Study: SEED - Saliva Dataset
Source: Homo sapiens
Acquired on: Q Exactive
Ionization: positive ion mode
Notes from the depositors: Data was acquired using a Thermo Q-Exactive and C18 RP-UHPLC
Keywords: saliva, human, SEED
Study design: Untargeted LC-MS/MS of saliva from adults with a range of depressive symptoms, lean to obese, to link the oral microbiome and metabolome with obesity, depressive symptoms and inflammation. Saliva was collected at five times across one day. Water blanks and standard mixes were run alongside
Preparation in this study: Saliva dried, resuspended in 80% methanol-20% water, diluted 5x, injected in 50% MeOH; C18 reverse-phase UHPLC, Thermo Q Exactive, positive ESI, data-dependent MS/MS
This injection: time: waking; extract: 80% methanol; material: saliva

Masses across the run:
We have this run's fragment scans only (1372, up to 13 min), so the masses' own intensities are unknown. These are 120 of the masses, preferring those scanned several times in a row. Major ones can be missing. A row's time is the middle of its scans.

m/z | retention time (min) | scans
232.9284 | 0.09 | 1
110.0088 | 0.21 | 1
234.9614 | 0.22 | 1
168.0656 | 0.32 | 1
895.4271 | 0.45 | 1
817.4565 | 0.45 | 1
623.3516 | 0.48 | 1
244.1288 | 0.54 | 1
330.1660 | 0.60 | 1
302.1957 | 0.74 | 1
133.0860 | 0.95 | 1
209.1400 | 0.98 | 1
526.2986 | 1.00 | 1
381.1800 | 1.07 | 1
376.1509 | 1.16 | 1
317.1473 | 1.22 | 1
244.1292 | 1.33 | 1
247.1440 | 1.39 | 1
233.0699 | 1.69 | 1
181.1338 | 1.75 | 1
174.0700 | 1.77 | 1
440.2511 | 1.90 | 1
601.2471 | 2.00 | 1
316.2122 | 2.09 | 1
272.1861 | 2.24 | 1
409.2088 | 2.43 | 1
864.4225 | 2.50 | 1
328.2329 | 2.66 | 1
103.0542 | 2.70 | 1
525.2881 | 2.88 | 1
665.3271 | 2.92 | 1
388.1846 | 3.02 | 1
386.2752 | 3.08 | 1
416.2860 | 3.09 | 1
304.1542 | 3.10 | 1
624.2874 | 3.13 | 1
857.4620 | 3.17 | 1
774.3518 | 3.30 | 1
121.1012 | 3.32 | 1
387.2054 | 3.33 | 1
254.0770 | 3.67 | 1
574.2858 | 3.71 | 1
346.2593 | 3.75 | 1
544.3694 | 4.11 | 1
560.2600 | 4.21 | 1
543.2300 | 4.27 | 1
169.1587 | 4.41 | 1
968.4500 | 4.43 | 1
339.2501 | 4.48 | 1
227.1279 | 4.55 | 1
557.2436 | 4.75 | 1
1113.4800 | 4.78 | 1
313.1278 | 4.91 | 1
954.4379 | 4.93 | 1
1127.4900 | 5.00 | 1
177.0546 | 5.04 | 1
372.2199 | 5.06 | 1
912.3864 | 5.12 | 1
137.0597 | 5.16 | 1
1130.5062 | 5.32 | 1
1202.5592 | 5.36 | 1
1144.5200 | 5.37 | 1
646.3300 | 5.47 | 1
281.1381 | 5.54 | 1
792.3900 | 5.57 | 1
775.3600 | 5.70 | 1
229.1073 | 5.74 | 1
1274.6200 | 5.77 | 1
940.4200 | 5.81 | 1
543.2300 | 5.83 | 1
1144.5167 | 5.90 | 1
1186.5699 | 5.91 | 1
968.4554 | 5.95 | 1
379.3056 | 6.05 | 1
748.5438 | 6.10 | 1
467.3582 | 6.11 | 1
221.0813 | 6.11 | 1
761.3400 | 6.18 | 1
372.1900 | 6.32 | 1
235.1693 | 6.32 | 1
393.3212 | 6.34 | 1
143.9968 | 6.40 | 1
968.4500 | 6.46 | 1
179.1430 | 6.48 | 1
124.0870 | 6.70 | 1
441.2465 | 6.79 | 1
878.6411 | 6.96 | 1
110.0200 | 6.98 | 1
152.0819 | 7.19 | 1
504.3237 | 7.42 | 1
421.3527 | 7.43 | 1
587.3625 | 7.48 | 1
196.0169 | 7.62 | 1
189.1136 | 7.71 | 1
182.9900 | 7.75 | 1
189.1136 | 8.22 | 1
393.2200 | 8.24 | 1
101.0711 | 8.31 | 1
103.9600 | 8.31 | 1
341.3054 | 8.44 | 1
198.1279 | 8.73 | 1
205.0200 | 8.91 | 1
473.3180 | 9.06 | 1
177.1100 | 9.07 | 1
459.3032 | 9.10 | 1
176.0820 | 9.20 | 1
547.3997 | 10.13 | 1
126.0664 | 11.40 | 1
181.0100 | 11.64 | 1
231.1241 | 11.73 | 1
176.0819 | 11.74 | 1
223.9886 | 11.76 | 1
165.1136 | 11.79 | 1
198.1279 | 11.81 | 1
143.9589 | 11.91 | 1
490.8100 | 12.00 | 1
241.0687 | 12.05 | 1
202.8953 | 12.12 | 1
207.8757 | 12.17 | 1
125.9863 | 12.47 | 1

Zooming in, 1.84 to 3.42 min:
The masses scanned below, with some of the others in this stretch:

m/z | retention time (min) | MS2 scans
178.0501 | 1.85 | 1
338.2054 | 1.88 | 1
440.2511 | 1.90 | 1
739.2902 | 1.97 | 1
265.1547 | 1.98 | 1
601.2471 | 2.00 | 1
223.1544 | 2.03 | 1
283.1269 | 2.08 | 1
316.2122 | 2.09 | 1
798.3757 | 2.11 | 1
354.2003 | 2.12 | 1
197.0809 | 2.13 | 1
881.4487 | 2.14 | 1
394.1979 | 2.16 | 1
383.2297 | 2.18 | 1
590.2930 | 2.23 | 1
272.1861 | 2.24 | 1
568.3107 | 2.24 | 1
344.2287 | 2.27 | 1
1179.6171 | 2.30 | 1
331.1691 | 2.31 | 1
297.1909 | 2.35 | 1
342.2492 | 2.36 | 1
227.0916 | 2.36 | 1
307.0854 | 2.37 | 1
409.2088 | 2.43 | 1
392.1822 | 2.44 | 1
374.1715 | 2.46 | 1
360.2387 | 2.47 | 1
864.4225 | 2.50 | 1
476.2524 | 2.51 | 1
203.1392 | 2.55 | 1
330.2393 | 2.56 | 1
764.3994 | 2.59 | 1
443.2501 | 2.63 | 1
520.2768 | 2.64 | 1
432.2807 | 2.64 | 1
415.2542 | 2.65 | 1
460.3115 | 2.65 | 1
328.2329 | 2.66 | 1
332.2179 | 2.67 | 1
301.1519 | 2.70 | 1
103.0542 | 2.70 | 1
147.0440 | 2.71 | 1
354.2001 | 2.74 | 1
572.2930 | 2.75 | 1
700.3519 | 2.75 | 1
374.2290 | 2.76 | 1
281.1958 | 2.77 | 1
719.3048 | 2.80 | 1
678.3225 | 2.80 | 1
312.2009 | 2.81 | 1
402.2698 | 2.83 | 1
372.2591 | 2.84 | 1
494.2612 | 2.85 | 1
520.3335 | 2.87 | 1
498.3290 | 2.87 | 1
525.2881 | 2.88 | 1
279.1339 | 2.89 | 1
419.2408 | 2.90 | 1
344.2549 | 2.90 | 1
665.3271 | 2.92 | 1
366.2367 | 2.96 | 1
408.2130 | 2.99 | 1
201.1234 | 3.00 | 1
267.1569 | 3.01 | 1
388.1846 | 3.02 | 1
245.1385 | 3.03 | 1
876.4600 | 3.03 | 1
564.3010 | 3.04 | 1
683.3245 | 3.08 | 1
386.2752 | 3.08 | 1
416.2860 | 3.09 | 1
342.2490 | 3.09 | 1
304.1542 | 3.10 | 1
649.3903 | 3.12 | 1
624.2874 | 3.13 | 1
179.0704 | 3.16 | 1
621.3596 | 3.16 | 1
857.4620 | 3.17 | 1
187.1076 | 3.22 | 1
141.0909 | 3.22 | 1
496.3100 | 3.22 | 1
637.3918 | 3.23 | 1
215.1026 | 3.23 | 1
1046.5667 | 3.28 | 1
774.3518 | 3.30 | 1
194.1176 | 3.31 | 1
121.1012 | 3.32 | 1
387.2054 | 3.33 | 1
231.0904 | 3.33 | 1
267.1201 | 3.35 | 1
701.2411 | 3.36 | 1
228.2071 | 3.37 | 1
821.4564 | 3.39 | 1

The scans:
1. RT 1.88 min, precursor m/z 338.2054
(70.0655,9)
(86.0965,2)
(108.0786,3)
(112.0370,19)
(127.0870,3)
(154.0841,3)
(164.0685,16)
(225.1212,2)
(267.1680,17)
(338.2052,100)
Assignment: Ion C15H29N3NaO4+, likely [M+Na]+ of C15H29N3O4; structure open. Estimated probability 0.98.
Annotated peaks:
- 338.2052 C15H29N3NaO4+ precursor
- 267.1680 C12H24N2NaO3+
- 225.1212 C9H18N2NaO3+
- 164.0685 C7H11NNaO2+
- 154.0841 C6H13NNaO2+
- 127.0870 C6H11N2O+
- 112.0370 C3H7NNaO2+
- 108.0786 C5H11NNa+
- 86.0965 C5H12N+
- 70.0655 C4H8N+

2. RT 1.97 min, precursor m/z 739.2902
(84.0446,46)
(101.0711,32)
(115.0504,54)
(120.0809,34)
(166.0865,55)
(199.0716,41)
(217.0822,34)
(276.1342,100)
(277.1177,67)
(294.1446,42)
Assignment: Ion C30H43N8O14+, likely [M+H]+ of C30H42N8O14; structure open. Estimated probability 0.97.
Annotated peaks:
- 294.1446 C14H20N3O4+
- 277.1177 C14H17N2O4+
- 276.1342 C14H18N3O3+
- 217.0822 C8H13N2O5+
- 199.0716 C8H11N2O4+
- 166.0865 C9H12NO2+
- 120.0809 C8H10N+
- 115.0504 C4H7N2O2+
- 101.0711 C4H9N2O+
- 84.0446 C4H6NO+

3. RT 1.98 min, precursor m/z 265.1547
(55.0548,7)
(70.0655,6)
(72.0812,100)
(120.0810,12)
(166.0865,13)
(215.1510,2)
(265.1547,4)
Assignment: [M+H]+ of Valylphenylalanine (C14H20N2O3); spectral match. C(c1ccccc1)C(NC(=O)C(N)C(C)C)C(=O)O Isomers are not excluded.
Annotated peaks:
- 265.1547 C14H21N2O3+ precursor
- 166.0865 C9H12NO2+ from *NC(Cc1ccccc1)C(=O)O
- 120.0810 C8H10N+ phenylalanine immonium
- 72.0812 C4H10N+ valine immonium
- 70.0655 C4H8N+
- 55.0548 C4H7+

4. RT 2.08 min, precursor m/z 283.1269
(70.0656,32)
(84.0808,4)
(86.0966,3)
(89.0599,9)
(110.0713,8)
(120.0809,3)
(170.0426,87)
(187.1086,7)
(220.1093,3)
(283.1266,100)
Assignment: Ion C11H20N2NaO5+, likely [M+Na]+ of C11H20N2O5; structure open. Estimated probability 0.95.
Annotated peaks:
- 283.1266 C11H20N2NaO5+ precursor
- 187.1086 C8H15N2O3+
- 170.0426 C5H9NNaO4+
- 89.0599 C4H9O2+
- 84.0808 C5H10N+
- 70.0656 C4H8N+
Ranked candidates for C11H20N2O5 [M+Na]+:
- Isoleucylglutamate, CCC(C)C(N)C(=O)NC(CCC(=O)O)C(=O)O 0.09
- Leu-Glu, CC(C)CC(N)C(=O)NC(CCC(=O)O)C(=O)O 0.05
- not listed 0.86

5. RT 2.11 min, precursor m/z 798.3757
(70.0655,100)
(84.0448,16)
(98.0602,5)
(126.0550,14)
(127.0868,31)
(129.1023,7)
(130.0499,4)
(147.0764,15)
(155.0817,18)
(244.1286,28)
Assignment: Low-mass fragments fit 155.0817 C7H11N2O2+, 147.0764 C5H11N2O3+, 129.1023 C6H13N2O+, 127.0868 C6H11N2O+, 126.0550 C6H8NO2+, 98.0602 C5H8NO+, 84.0448 C4H6NO+, 70.0655 C4H8N+. Possible markers: 84.0448 (glutamate or glutamine fragment), 70.0655 (proline immonium).

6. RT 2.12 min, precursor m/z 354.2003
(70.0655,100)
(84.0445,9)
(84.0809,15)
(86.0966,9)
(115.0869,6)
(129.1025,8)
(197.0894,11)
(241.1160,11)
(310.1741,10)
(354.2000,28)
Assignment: Ion C15H29N3NaO5+, likely [M+Na]+ of C15H29N3O5; structure open. Estimated probability 0.90.
Annotated peaks:
- 354.2000 C15H29N3NaO5+ precursor
- 310.1741 C13H25N3NaO4+
- 241.1160 C9H18N2NaO4+
- 197.0894 C7H14N2NaO3+
- 129.1025 C6H13N2O+
- 115.0869 C5H11N2O+
- 86.0966 C5H12N+
- 84.0809 C5H10N+
- 84.0445 C4H6NO+
- 70.0655 C4H8N+

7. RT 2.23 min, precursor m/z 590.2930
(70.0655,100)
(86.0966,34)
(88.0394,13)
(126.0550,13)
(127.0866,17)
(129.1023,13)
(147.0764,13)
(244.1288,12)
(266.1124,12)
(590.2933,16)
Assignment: Ion C25H41N7NaO8+, likely [M+Na]+ of C25H41N7O8; structure open. Estimated probability 0.86. Class: Polypeptides. Another ion of the same compound would help confirm this.
Annotated peaks:
- 590.2933 C25H41N7NaO8+ precursor
- 147.0764 C5H11N2O3+
- 129.1023 C6H13N2O+
- 127.0866 C6H11N2O+
- 126.0550 C6H8NO2+
- 88.0394 C3H6NO2+
- 86.0966 C5H12N+
- 70.0655 C4H8N+

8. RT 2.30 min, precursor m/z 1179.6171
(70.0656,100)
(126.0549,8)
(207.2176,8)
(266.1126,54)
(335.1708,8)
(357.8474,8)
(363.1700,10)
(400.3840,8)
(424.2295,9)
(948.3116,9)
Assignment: Low-mass fragments fit 126.0549 C6H8NO2+, 70.0656 C4H8N+. Possible markers: 70.0656 (proline immonium).

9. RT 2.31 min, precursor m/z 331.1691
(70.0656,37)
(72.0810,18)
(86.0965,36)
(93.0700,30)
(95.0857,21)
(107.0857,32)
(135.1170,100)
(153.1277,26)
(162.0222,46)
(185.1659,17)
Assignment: Ion formula C15H27N2O4S+; adduct and structure open. Estimated probability 0.95.
Annotated peaks:
- 185.1659 C10H21N2O+
- 162.0222 C5H8NO3S+
- 153.1277 C10H17O+
- 135.1170 C10H15+
- 107.0857 C8H11+
- 95.0857 C7H11+
- 93.0700 C7H9+
- 86.0965 C5H12N+
- 72.0810 C4H10N+
- 70.0656 C4H8N+

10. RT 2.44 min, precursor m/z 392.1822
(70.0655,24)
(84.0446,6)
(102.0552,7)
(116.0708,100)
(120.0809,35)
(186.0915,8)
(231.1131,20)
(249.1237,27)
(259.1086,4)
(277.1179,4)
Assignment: Likely Glu-Phe-Pro, NC(CCC(=O)O)C(=O)NC(Cc1ccccc1)C(=O)N1CCCC1C(=O)O or a close isomer (C19H25N3O6, [M+H]+). Estimated probability 0.75.
Annotated peaks:
- 259.1086 C14H15N2O3+
- 249.1237 C13H17N2O3+
- 231.1131 C13H15N2O2+
- 186.0915 C12H12NO+
- 120.0809 C8H10N+
- 116.0708 C5H10NO2+
- 102.0552 C4H8NO2+
- 84.0446 C4H6NO+
- 70.0655 C4H8N+

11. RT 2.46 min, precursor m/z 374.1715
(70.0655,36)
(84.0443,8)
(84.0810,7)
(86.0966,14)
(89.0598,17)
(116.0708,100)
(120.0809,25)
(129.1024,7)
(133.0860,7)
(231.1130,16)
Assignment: Comes out with scan 10, and together they fit one molecule, C19H25N3O6, as [M+H]+ there and [M+H-H2O]+ here. Going by this scan only: Tentatively O=C1CCC(C(=O)NC(Cc2ccccc2)C(=O)N2CCCC2C(=O)O)N1 or a related isomer (C19H23N3O5, [M+H]+). Estimated probability 0.58.
Annotated peaks:
- 231.1130 C13H15N2O2+
- 129.1024 C6H13N2O+
- 120.0809 C8H10N+
- 116.0708 C5H10NO2+
- 86.0966 C5H12N+
- 84.0810 C5H10N+
- 84.0443 C4H6NO+
- 70.0655 C4H8N+

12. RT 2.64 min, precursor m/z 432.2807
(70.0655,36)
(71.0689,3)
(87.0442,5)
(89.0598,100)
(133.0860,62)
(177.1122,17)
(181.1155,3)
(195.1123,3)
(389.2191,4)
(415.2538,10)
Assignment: Ion formula C18H42NO10+; adduct and structure open. Estimated probability 1.00.
Annotated peaks:
- 415.2538 C18H39O10+
- 177.1122 C8H17O4+
- 133.0860 C6H13O3+
- 89.0598 C4H9O2+
- 87.0442 C4H7O2+

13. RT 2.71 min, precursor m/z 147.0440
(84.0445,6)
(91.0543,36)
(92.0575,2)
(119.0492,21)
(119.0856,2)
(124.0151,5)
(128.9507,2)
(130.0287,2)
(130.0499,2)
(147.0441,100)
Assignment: Ion formula C9H7O2+; adduct and structure open. Estimated probability 1.00.
Annotated peaks:
- 147.0441 C9H7O2+ precursor
- 119.0492 C8H7O+
- 91.0543 C7H7+

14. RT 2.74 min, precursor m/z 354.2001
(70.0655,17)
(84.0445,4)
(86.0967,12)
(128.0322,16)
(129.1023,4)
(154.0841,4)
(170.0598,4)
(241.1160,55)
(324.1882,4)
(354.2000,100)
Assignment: Ion C15H29N3NaO5+, likely [M+Na]+ of C15H29N3O5; structure open. Estimated probability 0.93.
Annotated peaks:
- 354.2000 C15H29N3NaO5+ precursor
- 241.1160 C9H18N2NaO4+
- 170.0598 C11H8NO+
- 154.0841 C6H13NNaO2+
- 129.1023 C6H13N2O+
- 128.0322 C3H7NNaO3+
- 86.0967 C5H12N+
- 84.0445 C4H6NO+
- 70.0655 C4H8N+
Ranked candidates for C15H29N3O5 [M+Na]+:
- Ile-Ser-Ile, CCC(C)C(N)C(=O)NC(CO)C(=O)NC(C(=O)O)C(C)CC 0.12
- not listed 0.88

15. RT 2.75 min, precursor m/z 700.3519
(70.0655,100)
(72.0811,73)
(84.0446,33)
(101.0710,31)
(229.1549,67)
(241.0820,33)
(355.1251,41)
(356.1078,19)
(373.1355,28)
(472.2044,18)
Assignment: Ion C30H50N7O12+, likely [M+H]+ of C30H49N7O12; structure open. Estimated probability 0.99.
Annotated peaks:
- 472.2044 C19H30N5O9+
- 241.0820 C10H13N2O5+
- 229.1549 C11H21N2O3+
- 101.0710 C4H9N2O+
- 84.0446 C4H6NO+
- 72.0811 C4H10N+
- 70.0655 C4H8N+

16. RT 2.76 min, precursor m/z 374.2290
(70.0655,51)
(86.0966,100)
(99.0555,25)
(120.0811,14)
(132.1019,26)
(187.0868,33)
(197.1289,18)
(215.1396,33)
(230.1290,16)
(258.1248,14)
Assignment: Ion C17H32N3O6+, likely [M+H]+ of C17H31N3O6; structure open. Estimated probability 0.95.
Annotated peaks:
- 258.1248 C14H16N3O2+
- 215.1396 C10H19N2O3+
- 197.1289 C10H17N2O2+
- 187.0868 C11H11N2O+
- 132.1019 C6H14NO2+
- 120.0811 C8H10N+
- 99.0555 C4H7N2O+
- 86.0966 C5H12N+
- 70.0655 C4H8N+

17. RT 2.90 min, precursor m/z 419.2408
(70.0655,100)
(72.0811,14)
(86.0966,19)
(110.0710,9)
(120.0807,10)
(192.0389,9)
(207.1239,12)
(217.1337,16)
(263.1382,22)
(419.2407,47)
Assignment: Low-mass fragments fit 120.0807 C8H10N+, 110.0710 C5H8N3+, 86.0966 C5H12N+, 72.0811 C4H10N+, 70.0655 C4H8N+. Possible markers: 86.0966 (leucine or isoleucine immonium), 70.0655 (proline immonium).

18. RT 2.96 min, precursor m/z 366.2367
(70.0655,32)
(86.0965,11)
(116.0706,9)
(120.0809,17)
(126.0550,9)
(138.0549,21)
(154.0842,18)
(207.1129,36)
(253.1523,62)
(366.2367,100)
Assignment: Ion C17H33N3NaO4+, likely [M+Na]+ of C17H33N3O4; structure open. Another ion of the same compound would help confirm this. Estimated probability 0.79.
Annotated peaks:
- 366.2367 C17H33N3NaO4+ precursor
- 253.1523 C11H22N2NaO3+
- 154.0842 C6H13NNaO2+
- 138.0549 C7H8NO2+
- 126.0550 C6H8NO2+
- 120.0809 C8H10N+
- 116.0706 C5H10NO2+
- 86.0965 C5H12N+
- 70.0655 C4H8N+

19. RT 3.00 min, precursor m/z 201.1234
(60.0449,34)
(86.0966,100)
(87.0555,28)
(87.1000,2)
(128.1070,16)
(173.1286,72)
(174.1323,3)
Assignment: Ion formula C9H17N2O3+; adduct and structure open. Estimated probability 1.00.
Annotated peaks:
- 173.1286 C8H17N2O2+
- 128.1070 C7H14NO+
- 87.0555 C3H7N2O+
- 86.0966 C5H12N+
- 60.0449 C2H6NO+

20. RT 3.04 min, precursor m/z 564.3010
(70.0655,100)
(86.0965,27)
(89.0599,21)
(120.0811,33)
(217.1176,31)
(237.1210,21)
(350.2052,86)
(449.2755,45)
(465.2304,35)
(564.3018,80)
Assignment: Ion C27H42N5O8+, likely [M+H]+ of C27H41N5O8; structure open. This scan alone may not settle the call. Estimated probability 0.78.
Annotated peaks:
- 564.3018 C27H42N5O8+ precursor
- 449.2755 C23H37N4O5+
- 217.1176 C9H17N2O4+
- 120.0811 C8H10N+
- 86.0965 C5H12N+
- 70.0655 C4H8N+

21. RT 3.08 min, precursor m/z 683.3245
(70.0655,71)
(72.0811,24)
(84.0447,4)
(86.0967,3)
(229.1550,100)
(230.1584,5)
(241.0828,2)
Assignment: Tentative composition C30H47N6O12+. Estimated probability 0.86.
Annotated peaks:
- 229.1550 C11H21N2O3+
- 84.0447 C4H6NO+
- 72.0811 C4H10N+
- 70.0655 C4H8N+

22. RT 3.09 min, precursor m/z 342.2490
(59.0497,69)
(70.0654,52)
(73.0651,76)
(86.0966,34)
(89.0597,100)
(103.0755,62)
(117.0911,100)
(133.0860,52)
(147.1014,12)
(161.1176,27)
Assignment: Tentative composition C15H36NO7+. This scan alone may not settle the call. Estimated probability 0.72.
Annotated peaks:
- 161.1176 C8H17O3+
- 147.1014 C7H15O3+
- 133.0860 C6H13O3+
- 117.0911 C6H13O2+
- 103.0755 C5H11O2+
- 89.0597 C4H9O2+
- 73.0651 C4H9O+
- 59.0497 C3H7O+

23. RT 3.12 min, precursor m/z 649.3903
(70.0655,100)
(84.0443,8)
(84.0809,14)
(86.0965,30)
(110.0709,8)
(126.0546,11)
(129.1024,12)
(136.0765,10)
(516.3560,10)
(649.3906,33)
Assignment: Ion C30H54N6NaO8+, likely [M+Na]+ of C30H54N6O8; structure open. Another ion of the same compound would help confirm this. Estimated probability 0.93.
Annotated peaks:
- 649.3906 C30H54N6NaO8+ precursor
- 516.3560 C28H46N5O4+
- 136.0765 C8H10NO+
- 129.1024 C6H13N2O+
- 126.0546 C6H8NO2+
- 110.0709 C5H8N3+
- 86.0965 C5H12N+
- 84.0809 C5H10N+
- 84.0443 C4H6NO+
- 70.0655 C4H8N+

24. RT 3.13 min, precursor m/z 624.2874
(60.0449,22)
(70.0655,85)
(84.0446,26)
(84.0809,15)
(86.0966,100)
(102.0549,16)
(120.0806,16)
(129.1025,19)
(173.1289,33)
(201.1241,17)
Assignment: Ion C28H42N5O11+, likely [M+H]+ of C28H41N5O11; structure open. Estimated probability 0.95.
Annotated peaks:
- 201.1241 C9H17N2O3+
- 173.1289 C8H17N2O2+
- 129.1025 C6H13N2O+
- 120.0806 C8H10N+
- 102.0549 C4H8NO2+
- 86.0966 C5H12N+
- 84.0809 C5H10N+
- 84.0446 C4H6NO+
- 70.0655 C4H8N+
- 60.0449 C2H6NO+
Ranked candidates for C28H41N5O11 [M+H]+:
- CC(C)CC(NC(=O)C(CO)NC(=O)C(CCC(=O)O)NC(=O)C(N)CCC(=O)O)C(=O)NC(Cc1ccccc1)C(=O)O (in silico) 0.10
- not listed 0.90

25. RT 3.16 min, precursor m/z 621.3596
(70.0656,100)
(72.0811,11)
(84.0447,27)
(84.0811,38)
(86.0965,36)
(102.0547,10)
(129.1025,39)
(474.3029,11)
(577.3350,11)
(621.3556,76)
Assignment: Ion C28H50N6NaO8+, likely [M+Na]+ of C28H50N6O8; structure open. Another ion of the same compound would help confirm this. Estimated probability 0.91.
Annotated peaks:
- 621.3556 C28H50N6NaO8+ precursor
- 129.1025 C6H13N2O+
- 102.0547 C4H8NO2+
- 86.0965 C5H12N+
- 84.0811 C5H10N+
- 84.0447 C4H6NO+
- 72.0811 C4H10N+
- 70.0656 C4H8N+

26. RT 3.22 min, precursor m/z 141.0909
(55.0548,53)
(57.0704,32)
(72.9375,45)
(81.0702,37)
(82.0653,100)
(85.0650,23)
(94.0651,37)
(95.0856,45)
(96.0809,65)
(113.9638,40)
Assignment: Ion formula C8H13O2+; adduct and structure open. Some main peaks are unassigned, so the spectrum may be mixed.

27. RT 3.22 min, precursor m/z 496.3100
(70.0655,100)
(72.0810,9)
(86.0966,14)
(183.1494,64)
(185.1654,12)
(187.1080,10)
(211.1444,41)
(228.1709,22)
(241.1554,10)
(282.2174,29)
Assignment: Ion formula C21H47NNaO10+; adduct and structure open. Another ion of the same compound would help confirm this.

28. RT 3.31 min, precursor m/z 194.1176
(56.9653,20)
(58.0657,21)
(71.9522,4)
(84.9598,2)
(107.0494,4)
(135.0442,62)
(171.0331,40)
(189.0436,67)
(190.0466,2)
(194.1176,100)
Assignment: Ion formula C11H16NO2+; adduct and structure open.

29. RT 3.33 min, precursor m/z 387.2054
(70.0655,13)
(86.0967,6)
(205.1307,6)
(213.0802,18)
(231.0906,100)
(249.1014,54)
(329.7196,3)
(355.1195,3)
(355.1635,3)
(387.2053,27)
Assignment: Low-mass fragments fit 86.0967 C5H12N+, 70.0655 C4H8N+.

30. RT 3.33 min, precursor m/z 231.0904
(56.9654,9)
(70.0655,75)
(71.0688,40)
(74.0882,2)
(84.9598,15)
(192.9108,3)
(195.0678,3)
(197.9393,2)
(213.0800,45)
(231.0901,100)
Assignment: Neutral losses: H2O to 213.0800. Low-mass fragments fit 70.0655 C4H8N+. Possible markers: 70.0655 (proline immonium).

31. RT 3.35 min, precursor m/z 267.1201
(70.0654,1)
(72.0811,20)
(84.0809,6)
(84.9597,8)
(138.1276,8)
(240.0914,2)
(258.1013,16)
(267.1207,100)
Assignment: Low-mass fragments fit 84.0809 C5H10N+, 72.0811 C4H10N+, 70.0654 C4H8N+. Possible markers: 84.0809 (lysine or pipecolate immonium).

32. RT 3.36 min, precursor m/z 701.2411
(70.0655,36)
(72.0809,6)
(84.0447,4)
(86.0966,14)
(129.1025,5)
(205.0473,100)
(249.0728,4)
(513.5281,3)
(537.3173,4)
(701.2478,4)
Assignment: Low-mass fragments fit 129.1025 C6H13N2O+, 86.0966 C5H12N+, 72.0809 C4H10N+, 70.0655 C4H8N+. Possible markers: 70.0655 (proline immonium).

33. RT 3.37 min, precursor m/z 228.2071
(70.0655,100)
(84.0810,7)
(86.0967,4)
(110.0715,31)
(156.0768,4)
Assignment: Ion C12H26N3O+, likely [M+H]+ of C12H25N3O; structure open. This scan alone may not settle the call. Estimated probability 0.78.
Annotated peaks:
- 110.0715 C5H8N3+
- 86.0967 C5H12N+
- 84.0810 C5H10N+
- 70.0655 C4H8N+

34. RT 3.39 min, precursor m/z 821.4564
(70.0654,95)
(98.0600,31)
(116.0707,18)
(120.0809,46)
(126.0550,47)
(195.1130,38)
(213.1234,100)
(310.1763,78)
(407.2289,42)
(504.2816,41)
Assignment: Ion C42H61N8O9+, likely [M+H]+ of C42H60N8O9; structure open. Estimated probability 0.83. Class: Polypeptides.
Annotated peaks:
- 504.2816 C25H38N5O6+
- 310.1763 C15H24N3O4+
- 213.1234 C10H17N2O3+
- 195.1130 C10H15N2O2+
- 126.0550 C6H8NO2+
- 120.0809 C8H10N+
- 116.0707 C5H10NO2+
- 98.0600 C5H8NO+
- 70.0654 C4H8N+

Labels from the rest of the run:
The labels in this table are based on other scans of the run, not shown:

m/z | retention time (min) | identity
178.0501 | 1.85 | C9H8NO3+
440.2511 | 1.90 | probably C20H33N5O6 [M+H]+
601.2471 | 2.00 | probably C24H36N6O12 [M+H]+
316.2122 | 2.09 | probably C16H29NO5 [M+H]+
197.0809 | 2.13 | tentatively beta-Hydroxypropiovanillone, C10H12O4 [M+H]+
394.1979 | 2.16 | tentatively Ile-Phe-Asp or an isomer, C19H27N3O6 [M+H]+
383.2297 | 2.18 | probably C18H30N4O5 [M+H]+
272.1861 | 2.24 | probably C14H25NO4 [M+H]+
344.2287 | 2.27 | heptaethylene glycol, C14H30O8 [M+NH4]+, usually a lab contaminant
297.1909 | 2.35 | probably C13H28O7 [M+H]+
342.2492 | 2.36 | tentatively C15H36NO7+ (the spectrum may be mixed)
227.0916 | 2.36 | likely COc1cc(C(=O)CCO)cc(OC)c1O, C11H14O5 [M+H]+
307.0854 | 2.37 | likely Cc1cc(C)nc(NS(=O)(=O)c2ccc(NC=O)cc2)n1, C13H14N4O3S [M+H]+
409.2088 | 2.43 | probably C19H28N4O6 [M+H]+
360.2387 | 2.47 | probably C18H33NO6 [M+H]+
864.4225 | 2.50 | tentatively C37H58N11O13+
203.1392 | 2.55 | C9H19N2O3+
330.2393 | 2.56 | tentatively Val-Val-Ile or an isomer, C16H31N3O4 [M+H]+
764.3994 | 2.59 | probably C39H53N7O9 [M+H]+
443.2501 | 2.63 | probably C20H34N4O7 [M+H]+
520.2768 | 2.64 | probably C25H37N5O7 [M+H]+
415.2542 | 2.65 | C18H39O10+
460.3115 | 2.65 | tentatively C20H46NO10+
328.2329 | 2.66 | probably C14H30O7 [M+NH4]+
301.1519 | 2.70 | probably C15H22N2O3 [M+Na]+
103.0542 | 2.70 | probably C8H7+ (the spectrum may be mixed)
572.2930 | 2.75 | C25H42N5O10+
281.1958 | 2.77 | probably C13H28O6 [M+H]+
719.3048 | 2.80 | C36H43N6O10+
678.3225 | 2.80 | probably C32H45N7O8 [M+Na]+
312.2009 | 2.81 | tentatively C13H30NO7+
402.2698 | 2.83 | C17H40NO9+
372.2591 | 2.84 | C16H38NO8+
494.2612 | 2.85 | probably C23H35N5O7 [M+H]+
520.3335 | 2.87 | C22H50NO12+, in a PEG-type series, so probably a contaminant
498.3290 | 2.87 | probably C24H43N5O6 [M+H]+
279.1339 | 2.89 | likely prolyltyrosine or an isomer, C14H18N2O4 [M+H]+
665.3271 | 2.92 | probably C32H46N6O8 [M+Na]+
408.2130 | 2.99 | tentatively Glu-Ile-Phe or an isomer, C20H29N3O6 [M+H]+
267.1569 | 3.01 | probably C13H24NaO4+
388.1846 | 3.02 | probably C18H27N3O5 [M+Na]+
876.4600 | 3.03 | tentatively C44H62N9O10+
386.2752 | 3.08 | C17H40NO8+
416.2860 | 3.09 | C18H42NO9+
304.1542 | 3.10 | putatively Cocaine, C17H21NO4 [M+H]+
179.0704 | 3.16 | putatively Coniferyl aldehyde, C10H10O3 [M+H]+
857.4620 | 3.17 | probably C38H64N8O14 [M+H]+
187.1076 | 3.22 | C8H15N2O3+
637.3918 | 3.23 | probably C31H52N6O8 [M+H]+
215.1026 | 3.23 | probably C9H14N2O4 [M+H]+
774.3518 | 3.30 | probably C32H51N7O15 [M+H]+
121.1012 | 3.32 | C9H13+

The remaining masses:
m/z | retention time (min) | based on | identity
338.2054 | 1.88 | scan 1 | probably C15H29N3O4 [M+Na]+
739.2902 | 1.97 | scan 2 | probably C30H42N8O14 [M+H]+
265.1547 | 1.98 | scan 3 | putatively Valylphenylalanine, C14H20N2O3 [M+H]+
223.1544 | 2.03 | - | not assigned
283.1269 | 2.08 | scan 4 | probably C11H20N2O5 [M+Na]+
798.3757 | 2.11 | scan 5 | not assigned
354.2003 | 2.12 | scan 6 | probably C15H29N3O5 [M+Na]+
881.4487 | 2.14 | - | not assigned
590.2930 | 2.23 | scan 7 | probably C25H41N7O8 [M+Na]+
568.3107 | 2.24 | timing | probably [M+H]+ of the molecule that gives 590.2930 (C25H41N7O8)
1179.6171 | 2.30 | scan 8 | not assigned
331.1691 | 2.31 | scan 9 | C15H27N2O4S+
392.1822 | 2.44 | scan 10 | likely Glu-Phe-Pro or an isomer, C19H25N3O6 [M+H]+
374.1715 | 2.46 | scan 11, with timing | tentatively O=C1CCC(C(=O)NC(Cc2ccccc2)C(=O)N2CCCC2C(=O)O)N1 or an isomer, C19H23N3O5 [M+H]+, though it may just be [M+H-H2O]+ of the molecule that gives 392.1822 (likely Glu-Phe-Pro or an isomer)
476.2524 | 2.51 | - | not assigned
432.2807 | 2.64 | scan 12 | C18H42NO10+
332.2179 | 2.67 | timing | probably [M+H]+ of the molecule that gives 354.2001 (C15H29N3O5)
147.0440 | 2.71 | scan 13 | C9H7O2+
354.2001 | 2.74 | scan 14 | probably C15H29N3O5 [M+Na]+
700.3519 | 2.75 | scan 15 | probably C30H49N7O12 [M+H]+
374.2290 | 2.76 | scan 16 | probably C17H31N3O6 [M+H]+
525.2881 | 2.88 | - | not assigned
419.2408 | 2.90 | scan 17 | not assigned
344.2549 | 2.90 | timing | probably [M+H]+ of the molecule that gives 366.2367 (C17H33N3O4)
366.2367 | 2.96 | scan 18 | probably C17H33N3O4 [M+Na]+
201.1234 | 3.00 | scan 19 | C9H17N2O3+
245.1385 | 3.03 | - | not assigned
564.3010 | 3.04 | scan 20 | probably C27H41N5O8 [M+H]+
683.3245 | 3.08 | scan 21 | tentatively C30H47N6O12+
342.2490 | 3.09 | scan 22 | tentatively C15H36NO7+
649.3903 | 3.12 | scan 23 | probably C30H54N6O8 [M+Na]+
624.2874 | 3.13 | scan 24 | probably C28H41N5O11 [M+H]+
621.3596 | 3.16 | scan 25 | probably C28H50N6O8 [M+Na]+
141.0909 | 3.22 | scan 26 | probably C8H13O2+ (the spectrum may be mixed)
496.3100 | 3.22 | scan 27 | probably C21H47NNaO10+
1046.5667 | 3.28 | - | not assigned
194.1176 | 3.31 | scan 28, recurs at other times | probably C11H16NO2+ (perhaps background, or a peak's tail)
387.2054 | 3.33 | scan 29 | not assigned
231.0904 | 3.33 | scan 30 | not assigned
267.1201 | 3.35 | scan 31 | not assigned
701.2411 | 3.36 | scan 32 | not assigned
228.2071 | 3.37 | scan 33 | probably C12H25N3O [M+H]+
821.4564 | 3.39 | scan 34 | probably C42H60N8O9 [M+H]+

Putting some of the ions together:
- At 2.23 min, 2 masses probably come from one molecule, C25H41N7O8: 590.2930 [M+Na]+ and 568.3107 [M+H]+.
- At 2.74 min, 2 masses probably come from one molecule, C15H29N3O5: 354.2001 [M+Na]+ and 332.2179 [M+H]+.
- At 2.96 min, 2 masses probably come from one molecule, C17H33N3O4: 366.2367 [M+Na]+ and 344.2549 [M+H]+.